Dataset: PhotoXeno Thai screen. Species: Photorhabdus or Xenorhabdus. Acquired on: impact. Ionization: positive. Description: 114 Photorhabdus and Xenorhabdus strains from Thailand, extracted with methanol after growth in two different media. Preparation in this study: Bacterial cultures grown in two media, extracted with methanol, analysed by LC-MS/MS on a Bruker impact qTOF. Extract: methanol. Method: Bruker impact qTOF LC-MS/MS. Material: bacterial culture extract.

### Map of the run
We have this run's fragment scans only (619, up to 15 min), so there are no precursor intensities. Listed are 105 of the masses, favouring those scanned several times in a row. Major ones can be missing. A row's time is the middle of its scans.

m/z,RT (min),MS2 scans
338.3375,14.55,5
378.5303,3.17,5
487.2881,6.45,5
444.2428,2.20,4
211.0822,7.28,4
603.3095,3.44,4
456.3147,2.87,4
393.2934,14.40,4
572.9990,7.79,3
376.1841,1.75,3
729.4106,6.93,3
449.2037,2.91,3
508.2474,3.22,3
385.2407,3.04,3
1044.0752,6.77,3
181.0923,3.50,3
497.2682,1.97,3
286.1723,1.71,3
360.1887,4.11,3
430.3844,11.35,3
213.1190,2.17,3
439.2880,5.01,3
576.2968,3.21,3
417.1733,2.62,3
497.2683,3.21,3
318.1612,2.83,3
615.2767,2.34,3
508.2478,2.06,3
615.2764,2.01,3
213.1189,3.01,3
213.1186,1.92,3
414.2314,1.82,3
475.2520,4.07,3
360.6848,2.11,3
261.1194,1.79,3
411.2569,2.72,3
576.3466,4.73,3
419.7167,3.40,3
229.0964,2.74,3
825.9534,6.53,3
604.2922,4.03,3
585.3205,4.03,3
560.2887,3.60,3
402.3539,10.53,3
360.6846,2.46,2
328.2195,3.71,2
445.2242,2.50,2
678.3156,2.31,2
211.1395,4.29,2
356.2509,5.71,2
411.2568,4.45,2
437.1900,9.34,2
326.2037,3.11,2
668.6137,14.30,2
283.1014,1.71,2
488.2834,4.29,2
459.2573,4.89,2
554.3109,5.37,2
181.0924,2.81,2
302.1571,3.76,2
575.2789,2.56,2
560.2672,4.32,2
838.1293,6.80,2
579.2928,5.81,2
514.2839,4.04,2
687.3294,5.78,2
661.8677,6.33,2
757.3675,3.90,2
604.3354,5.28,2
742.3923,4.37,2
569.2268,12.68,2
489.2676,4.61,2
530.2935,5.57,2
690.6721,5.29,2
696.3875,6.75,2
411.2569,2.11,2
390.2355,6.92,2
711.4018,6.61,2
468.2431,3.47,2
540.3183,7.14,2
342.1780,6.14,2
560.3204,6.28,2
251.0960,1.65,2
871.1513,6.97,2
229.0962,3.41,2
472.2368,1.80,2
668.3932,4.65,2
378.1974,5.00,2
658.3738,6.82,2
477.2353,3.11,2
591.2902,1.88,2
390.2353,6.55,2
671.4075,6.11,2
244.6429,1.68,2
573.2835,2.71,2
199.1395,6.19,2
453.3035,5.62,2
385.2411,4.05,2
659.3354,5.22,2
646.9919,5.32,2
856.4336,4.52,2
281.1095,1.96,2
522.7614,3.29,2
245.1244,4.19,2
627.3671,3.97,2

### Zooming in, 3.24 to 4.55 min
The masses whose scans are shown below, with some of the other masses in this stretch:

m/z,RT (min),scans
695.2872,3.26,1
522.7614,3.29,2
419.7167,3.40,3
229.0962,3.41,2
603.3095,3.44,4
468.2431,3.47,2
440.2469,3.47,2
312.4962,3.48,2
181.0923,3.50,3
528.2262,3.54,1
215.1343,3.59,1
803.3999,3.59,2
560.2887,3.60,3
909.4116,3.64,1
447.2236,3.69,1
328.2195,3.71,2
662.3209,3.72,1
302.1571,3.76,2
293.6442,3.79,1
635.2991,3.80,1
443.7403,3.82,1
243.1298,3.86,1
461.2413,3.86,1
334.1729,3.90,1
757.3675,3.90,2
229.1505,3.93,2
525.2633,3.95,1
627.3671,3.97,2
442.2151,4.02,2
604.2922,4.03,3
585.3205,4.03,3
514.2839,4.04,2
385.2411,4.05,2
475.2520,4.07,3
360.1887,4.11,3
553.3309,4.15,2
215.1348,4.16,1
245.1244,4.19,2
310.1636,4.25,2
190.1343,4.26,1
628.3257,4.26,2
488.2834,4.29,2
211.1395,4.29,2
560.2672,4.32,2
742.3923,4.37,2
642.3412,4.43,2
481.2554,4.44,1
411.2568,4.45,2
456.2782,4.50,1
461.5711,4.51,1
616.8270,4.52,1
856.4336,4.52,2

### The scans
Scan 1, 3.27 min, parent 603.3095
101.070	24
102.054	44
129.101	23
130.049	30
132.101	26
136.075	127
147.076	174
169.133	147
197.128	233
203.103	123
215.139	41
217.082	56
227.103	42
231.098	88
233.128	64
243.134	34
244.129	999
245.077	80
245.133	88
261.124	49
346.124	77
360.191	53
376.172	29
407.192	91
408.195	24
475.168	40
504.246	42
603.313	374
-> [M+H]+ of C29H42N6O8; probably CC(C)C(N)C(=O)N1CCCC1C(=O)NC(Cc1ccc(O)cc1)C(=O)N1CCCC1C(=O)NC(CCC(N)=O)C(=O)O or a near isomer. Class: Polypeptides.
Annotated peaks:
- m/z 603.313 C29H43N6O8+ precursor
- m/z 504.246 C24H34N5O7+ (C5H9NO lost)
- m/z 215.139 C10H19N2O3+
- m/z 169.133 C9H17N2O+
- m/z 147.076 C5H11N2O3+
- m/z 136.075 C8H10NO+
- m/z 102.054 C4H8NO2+

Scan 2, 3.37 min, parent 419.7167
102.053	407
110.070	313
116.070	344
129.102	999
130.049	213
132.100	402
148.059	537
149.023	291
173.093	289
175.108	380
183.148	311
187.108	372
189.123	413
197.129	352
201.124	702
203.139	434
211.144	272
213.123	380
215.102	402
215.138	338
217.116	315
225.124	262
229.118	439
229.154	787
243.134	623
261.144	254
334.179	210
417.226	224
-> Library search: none. No confident formula. Small ions: 116.070 C5H10NO2+, 102.053 C4H8NO2+.

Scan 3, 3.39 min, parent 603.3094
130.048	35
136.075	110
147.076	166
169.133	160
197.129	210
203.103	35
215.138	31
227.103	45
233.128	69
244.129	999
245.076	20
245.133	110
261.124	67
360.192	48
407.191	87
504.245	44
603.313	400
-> [M+H]+ of C29H42N6O8; probably CC(C)C(N)C(=O)N1CCCC1C(=O)NC(Cc1ccc(O)cc1)C(=O)N1CCCC1C(=O)NC(CCC(N)=O)C(=O)O or a near isomer. Class: Polypeptides.
Annotated peaks:
- m/z 603.313 C29H43N6O8+ precursor
- m/z 504.245 C24H34N5O7+ (C5H9NO lost)
- m/z 233.128 C13H17N2O2+
- m/z 169.133 C9H17N2O+
- m/z 147.076 C5H11N2O3+
- m/z 136.075 C8H10NO+

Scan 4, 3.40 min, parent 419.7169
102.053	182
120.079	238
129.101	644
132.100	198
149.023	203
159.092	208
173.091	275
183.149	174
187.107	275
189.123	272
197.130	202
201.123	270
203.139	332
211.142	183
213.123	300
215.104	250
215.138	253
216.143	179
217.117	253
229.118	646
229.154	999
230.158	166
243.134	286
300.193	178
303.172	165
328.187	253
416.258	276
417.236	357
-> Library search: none. No confident formula. Small ions: 102.053 C4H8NO2+.

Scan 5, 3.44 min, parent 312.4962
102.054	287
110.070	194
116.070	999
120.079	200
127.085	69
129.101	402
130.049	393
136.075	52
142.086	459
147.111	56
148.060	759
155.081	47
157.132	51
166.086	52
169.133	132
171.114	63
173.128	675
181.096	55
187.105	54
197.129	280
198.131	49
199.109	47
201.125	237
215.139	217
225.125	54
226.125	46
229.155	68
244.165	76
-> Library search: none. No confident formula. Small ions: 102.054 C4H8NO2+.

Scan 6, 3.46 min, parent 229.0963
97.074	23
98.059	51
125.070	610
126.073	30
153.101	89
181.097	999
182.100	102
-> [M+H]+ of C10H16N2O2S; a weak lead is cyclo(methionylpropyl), CSCCC1NC(=O)C2CCCN2C1=O or something close to it.
Annotated peaks:
- m/z 181.097 C9H13N2O2+ (CH4S lost)
- m/z 153.101 C8H13N2O+ (C2H4OS lost)
- m/z 125.070 C6H9N2O+ (C4H8OS lost)
- m/z 98.059 C5H8NO+ (C5H9NOS lost)

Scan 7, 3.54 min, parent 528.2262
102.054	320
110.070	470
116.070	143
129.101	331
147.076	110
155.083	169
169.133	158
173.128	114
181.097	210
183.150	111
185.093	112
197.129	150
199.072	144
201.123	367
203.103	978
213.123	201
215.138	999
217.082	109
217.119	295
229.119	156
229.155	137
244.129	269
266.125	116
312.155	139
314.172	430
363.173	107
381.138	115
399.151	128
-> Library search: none. No confident formula. Small ions: 116.070 C5H10NO2+, 102.054 C4H8NO2+.

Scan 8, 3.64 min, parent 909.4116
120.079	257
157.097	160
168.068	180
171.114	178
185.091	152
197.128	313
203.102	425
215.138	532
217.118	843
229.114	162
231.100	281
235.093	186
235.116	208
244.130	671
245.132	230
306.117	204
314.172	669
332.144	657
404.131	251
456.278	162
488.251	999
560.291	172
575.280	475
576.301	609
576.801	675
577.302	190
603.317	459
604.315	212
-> C40H61N8O16+; most likely C20H30N4O8 as [2M+H]+. No structure assigned. This ion alone may not settle the call.
Annotated peaks:
- m/z 185.091 C8H13N2O3+
- m/z 157.097 C7H13N2O2+

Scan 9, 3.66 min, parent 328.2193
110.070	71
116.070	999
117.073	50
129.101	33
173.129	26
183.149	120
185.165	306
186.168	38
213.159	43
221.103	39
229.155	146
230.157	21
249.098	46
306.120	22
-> C16H30N3O4+; most likely C16H29N3O4 as [M+H]+. No structure assigned.
Annotated peaks:
- m/z 213.159 C11H21N2O2+ (C5H9NO2 lost)
- m/z 185.165 C10H21N2O+ (C6H9NO3 lost)
- m/z 116.070 C5H10NO2+
- m/z 110.070 C5H8N3+
Possible structures for C16H29N3O4 [M+H]+ (probability):
- Val-Leu-Pro, CC(C)CC(NC(=O)C(N)C(C)C)C(=O)N1CCCC1C(=O)O 0.11
- Val-Ile-Pro, CCC(C)C(NC(=O)C(N)C(C)C)C(=O)N1CCCC1C(=O)O 0.10
- Ile-Val-Pro, CCC(C)C(N)C(=O)NC(C(=O)N1CCCC1C(=O)O)C(C)C 0.05
- other 0.74

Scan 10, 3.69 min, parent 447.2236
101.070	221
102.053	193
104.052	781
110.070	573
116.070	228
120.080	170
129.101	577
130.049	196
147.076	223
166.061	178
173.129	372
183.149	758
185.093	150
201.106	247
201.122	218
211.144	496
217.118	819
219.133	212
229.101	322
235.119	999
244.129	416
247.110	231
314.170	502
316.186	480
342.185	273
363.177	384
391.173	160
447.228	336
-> C19H35N4O6S+; most likely C19H34N4O6S as [M+H]+. No structure assigned. This scan alone may not settle the call.
Annotated peaks:
- m/z 447.228 C19H35N4O6S+ precursor
- m/z 342.185 C16H28N3O3S+ (C3H7NO3 lost)
- m/z 247.110 C10H19N2O3S+
- m/z 219.133 C9H19N2O4+
- m/z 217.118 C9H17N2O4+
- m/z 211.144 C11H19N2O2+
- m/z 201.122 C9H17N2O3+
- m/z 201.106 C9H17N2OS+
- m/z 173.129 C8H17N2O2+
- m/z 147.076 C5H11N2O3+
- m/z 130.049 C5H8NO3+
- m/z 116.070 C5H10NO2+
- m/z 110.070 C5H8N3+
- m/z 104.052 C4H10NS+
- m/z 102.053 C4H8NO2+
- m/z 101.070 C4H9N2O+

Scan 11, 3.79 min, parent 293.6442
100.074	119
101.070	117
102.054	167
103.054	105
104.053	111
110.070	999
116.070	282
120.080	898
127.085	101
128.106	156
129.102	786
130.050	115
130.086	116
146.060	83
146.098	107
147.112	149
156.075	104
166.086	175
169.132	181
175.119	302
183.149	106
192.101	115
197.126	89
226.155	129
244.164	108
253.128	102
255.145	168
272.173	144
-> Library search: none. No confident formula.

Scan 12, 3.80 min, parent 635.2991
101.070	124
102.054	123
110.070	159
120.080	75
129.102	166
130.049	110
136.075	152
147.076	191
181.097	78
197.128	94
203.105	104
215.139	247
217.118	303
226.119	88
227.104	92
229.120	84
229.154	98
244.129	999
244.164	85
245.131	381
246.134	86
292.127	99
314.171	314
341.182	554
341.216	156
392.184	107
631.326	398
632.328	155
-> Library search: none. No confident formula. Small ions: 102.054 C4H8NO2+, 101.070 C4H9N2O+.

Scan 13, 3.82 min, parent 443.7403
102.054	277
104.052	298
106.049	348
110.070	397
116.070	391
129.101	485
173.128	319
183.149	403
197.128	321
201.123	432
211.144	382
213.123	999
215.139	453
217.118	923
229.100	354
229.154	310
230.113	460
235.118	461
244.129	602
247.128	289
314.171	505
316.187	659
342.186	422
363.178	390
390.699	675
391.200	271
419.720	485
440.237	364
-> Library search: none. No confident formula. Small ions: 116.070 C5H10NO2+, 106.049 C3H8NO3+, 102.054 C4H8NO2+.

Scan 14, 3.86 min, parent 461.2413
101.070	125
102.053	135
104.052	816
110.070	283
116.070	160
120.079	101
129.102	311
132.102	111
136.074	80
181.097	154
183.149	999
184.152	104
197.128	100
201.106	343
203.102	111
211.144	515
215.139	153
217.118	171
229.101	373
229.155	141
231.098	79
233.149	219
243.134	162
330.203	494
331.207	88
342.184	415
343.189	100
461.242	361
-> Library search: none. No confident formula. Small ions: 116.070 C5H10NO2+, 102.053 C4H8NO2+, 101.070 C4H9N2O+.

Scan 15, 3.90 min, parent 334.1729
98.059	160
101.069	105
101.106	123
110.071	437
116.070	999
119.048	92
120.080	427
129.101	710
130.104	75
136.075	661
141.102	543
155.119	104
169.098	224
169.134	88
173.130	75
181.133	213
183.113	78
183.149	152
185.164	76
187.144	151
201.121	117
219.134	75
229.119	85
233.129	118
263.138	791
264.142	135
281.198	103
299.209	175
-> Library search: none. Formula candidates: C17H24N3O4+, score 0.30. Small ions: 155.119 C8H15N2O+, 116.070 C5H10NO2+, 101.106 C5H13N2+, 101.069 C4H9N2O+.

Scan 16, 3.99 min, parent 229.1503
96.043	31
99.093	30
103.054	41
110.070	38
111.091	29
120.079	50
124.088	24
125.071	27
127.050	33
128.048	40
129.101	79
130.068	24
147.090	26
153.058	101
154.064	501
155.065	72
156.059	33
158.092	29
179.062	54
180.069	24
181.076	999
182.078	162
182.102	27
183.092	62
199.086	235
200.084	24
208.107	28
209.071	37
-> Ion formula probably C11H21N2O3+. May be an in-source fragment. Much of the strong signal is not assigned to this ion.

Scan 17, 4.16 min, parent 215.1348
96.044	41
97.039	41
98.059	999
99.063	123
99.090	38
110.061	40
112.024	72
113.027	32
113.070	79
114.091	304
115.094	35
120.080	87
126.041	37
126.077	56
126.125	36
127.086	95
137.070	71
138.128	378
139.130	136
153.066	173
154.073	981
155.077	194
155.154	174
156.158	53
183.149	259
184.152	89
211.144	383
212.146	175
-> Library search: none. No confident formula. Small ions: 138.128 C9H16N+.

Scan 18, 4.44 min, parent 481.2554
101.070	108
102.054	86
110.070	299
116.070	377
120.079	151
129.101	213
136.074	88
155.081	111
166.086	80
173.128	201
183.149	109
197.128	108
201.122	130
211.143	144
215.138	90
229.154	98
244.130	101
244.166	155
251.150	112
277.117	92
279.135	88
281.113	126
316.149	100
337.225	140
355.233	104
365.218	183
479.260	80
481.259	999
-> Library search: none. No confident formula. Small ions: 116.070 C5H10NO2+, 102.054 C4H8NO2+, 101.070 C4H9N2O+.

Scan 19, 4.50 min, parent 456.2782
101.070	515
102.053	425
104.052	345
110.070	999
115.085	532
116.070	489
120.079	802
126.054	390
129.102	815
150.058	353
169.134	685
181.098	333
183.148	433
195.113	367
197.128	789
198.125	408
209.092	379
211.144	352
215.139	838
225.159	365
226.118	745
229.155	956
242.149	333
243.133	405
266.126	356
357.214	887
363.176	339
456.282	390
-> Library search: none. No confident formula. Small ions: 116.070 C5H10NO2+, 115.085 C5H11N2O+, 102.053 C4H8NO2+, 101.070 C4H9N2O+.

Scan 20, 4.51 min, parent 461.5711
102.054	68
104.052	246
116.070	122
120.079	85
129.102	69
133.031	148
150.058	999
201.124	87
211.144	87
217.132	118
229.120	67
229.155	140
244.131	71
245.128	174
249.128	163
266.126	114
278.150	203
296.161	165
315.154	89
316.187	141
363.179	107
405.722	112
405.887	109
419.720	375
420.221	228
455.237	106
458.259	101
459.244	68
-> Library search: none. No confident formula. Small ions: 116.070 C5H10NO2+, 102.054 C4H8NO2+.

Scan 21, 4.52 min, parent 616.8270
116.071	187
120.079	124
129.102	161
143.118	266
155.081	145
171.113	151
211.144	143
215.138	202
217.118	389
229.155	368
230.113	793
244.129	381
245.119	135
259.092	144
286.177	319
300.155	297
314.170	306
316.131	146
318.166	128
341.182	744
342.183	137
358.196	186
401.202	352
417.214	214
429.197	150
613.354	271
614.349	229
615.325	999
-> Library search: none. No confident formula. Small ions: 116.071 C5H10NO2+.

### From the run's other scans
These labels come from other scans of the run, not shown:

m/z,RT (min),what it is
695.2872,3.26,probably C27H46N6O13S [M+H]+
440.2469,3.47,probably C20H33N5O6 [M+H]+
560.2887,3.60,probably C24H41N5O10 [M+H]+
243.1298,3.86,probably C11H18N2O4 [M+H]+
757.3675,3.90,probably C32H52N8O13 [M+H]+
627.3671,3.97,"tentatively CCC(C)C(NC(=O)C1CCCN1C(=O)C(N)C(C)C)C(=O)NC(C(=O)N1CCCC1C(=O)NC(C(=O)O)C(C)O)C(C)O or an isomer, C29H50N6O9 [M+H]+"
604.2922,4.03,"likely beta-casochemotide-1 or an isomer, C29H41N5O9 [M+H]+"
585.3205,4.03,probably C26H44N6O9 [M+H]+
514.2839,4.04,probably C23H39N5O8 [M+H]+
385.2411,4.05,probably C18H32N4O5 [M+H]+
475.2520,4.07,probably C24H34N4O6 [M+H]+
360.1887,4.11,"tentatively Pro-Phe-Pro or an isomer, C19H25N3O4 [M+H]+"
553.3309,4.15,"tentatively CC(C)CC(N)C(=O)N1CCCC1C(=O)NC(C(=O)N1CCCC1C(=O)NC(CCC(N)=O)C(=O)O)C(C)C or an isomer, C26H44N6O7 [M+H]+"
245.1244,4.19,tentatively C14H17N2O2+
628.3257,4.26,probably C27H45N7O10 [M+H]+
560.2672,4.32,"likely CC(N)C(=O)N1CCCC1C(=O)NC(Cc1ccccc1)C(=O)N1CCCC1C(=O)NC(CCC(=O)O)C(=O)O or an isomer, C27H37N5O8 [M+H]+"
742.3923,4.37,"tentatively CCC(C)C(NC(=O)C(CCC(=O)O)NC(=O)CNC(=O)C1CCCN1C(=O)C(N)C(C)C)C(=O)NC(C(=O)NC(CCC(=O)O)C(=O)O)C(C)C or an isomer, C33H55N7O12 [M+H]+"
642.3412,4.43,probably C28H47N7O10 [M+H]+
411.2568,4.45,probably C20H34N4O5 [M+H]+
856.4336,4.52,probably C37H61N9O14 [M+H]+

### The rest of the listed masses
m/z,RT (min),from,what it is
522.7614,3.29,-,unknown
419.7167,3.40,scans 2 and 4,unknown
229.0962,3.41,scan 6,"tentatively cyclo(methionylpropyl) or an isomer, C10H16N2O2S [M+H]+"
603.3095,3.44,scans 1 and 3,"likely CC(C)C(N)C(=O)N1CCCC1C(=O)NC(Cc1ccc(O)cc1)C(=O)N1CCCC1C(=O)NC(CCC(N)=O)C(=O)O or an isomer, C29H42N6O8 [M+H]+"
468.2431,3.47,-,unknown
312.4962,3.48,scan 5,unknown
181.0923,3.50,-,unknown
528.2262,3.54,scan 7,unknown
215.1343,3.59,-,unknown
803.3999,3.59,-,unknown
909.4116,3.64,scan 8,probably C20H30N4O8 [2M+H]+
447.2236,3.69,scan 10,probably C19H34N4O6S [M+H]+
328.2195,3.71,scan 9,probably C16H29N3O4 [M+H]+
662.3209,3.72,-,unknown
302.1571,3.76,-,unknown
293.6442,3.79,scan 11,unknown
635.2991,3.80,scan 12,unknown
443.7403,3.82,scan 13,unknown
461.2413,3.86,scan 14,unknown
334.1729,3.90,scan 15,unknown
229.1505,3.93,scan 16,tentatively C11H21N2O3+ (the spectrum may be mixed)
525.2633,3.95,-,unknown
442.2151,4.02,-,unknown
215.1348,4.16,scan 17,unknown
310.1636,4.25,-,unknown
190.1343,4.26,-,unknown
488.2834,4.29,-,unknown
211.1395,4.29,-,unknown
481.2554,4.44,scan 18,unknown
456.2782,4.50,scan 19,unknown
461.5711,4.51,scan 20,unknown
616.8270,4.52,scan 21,unknown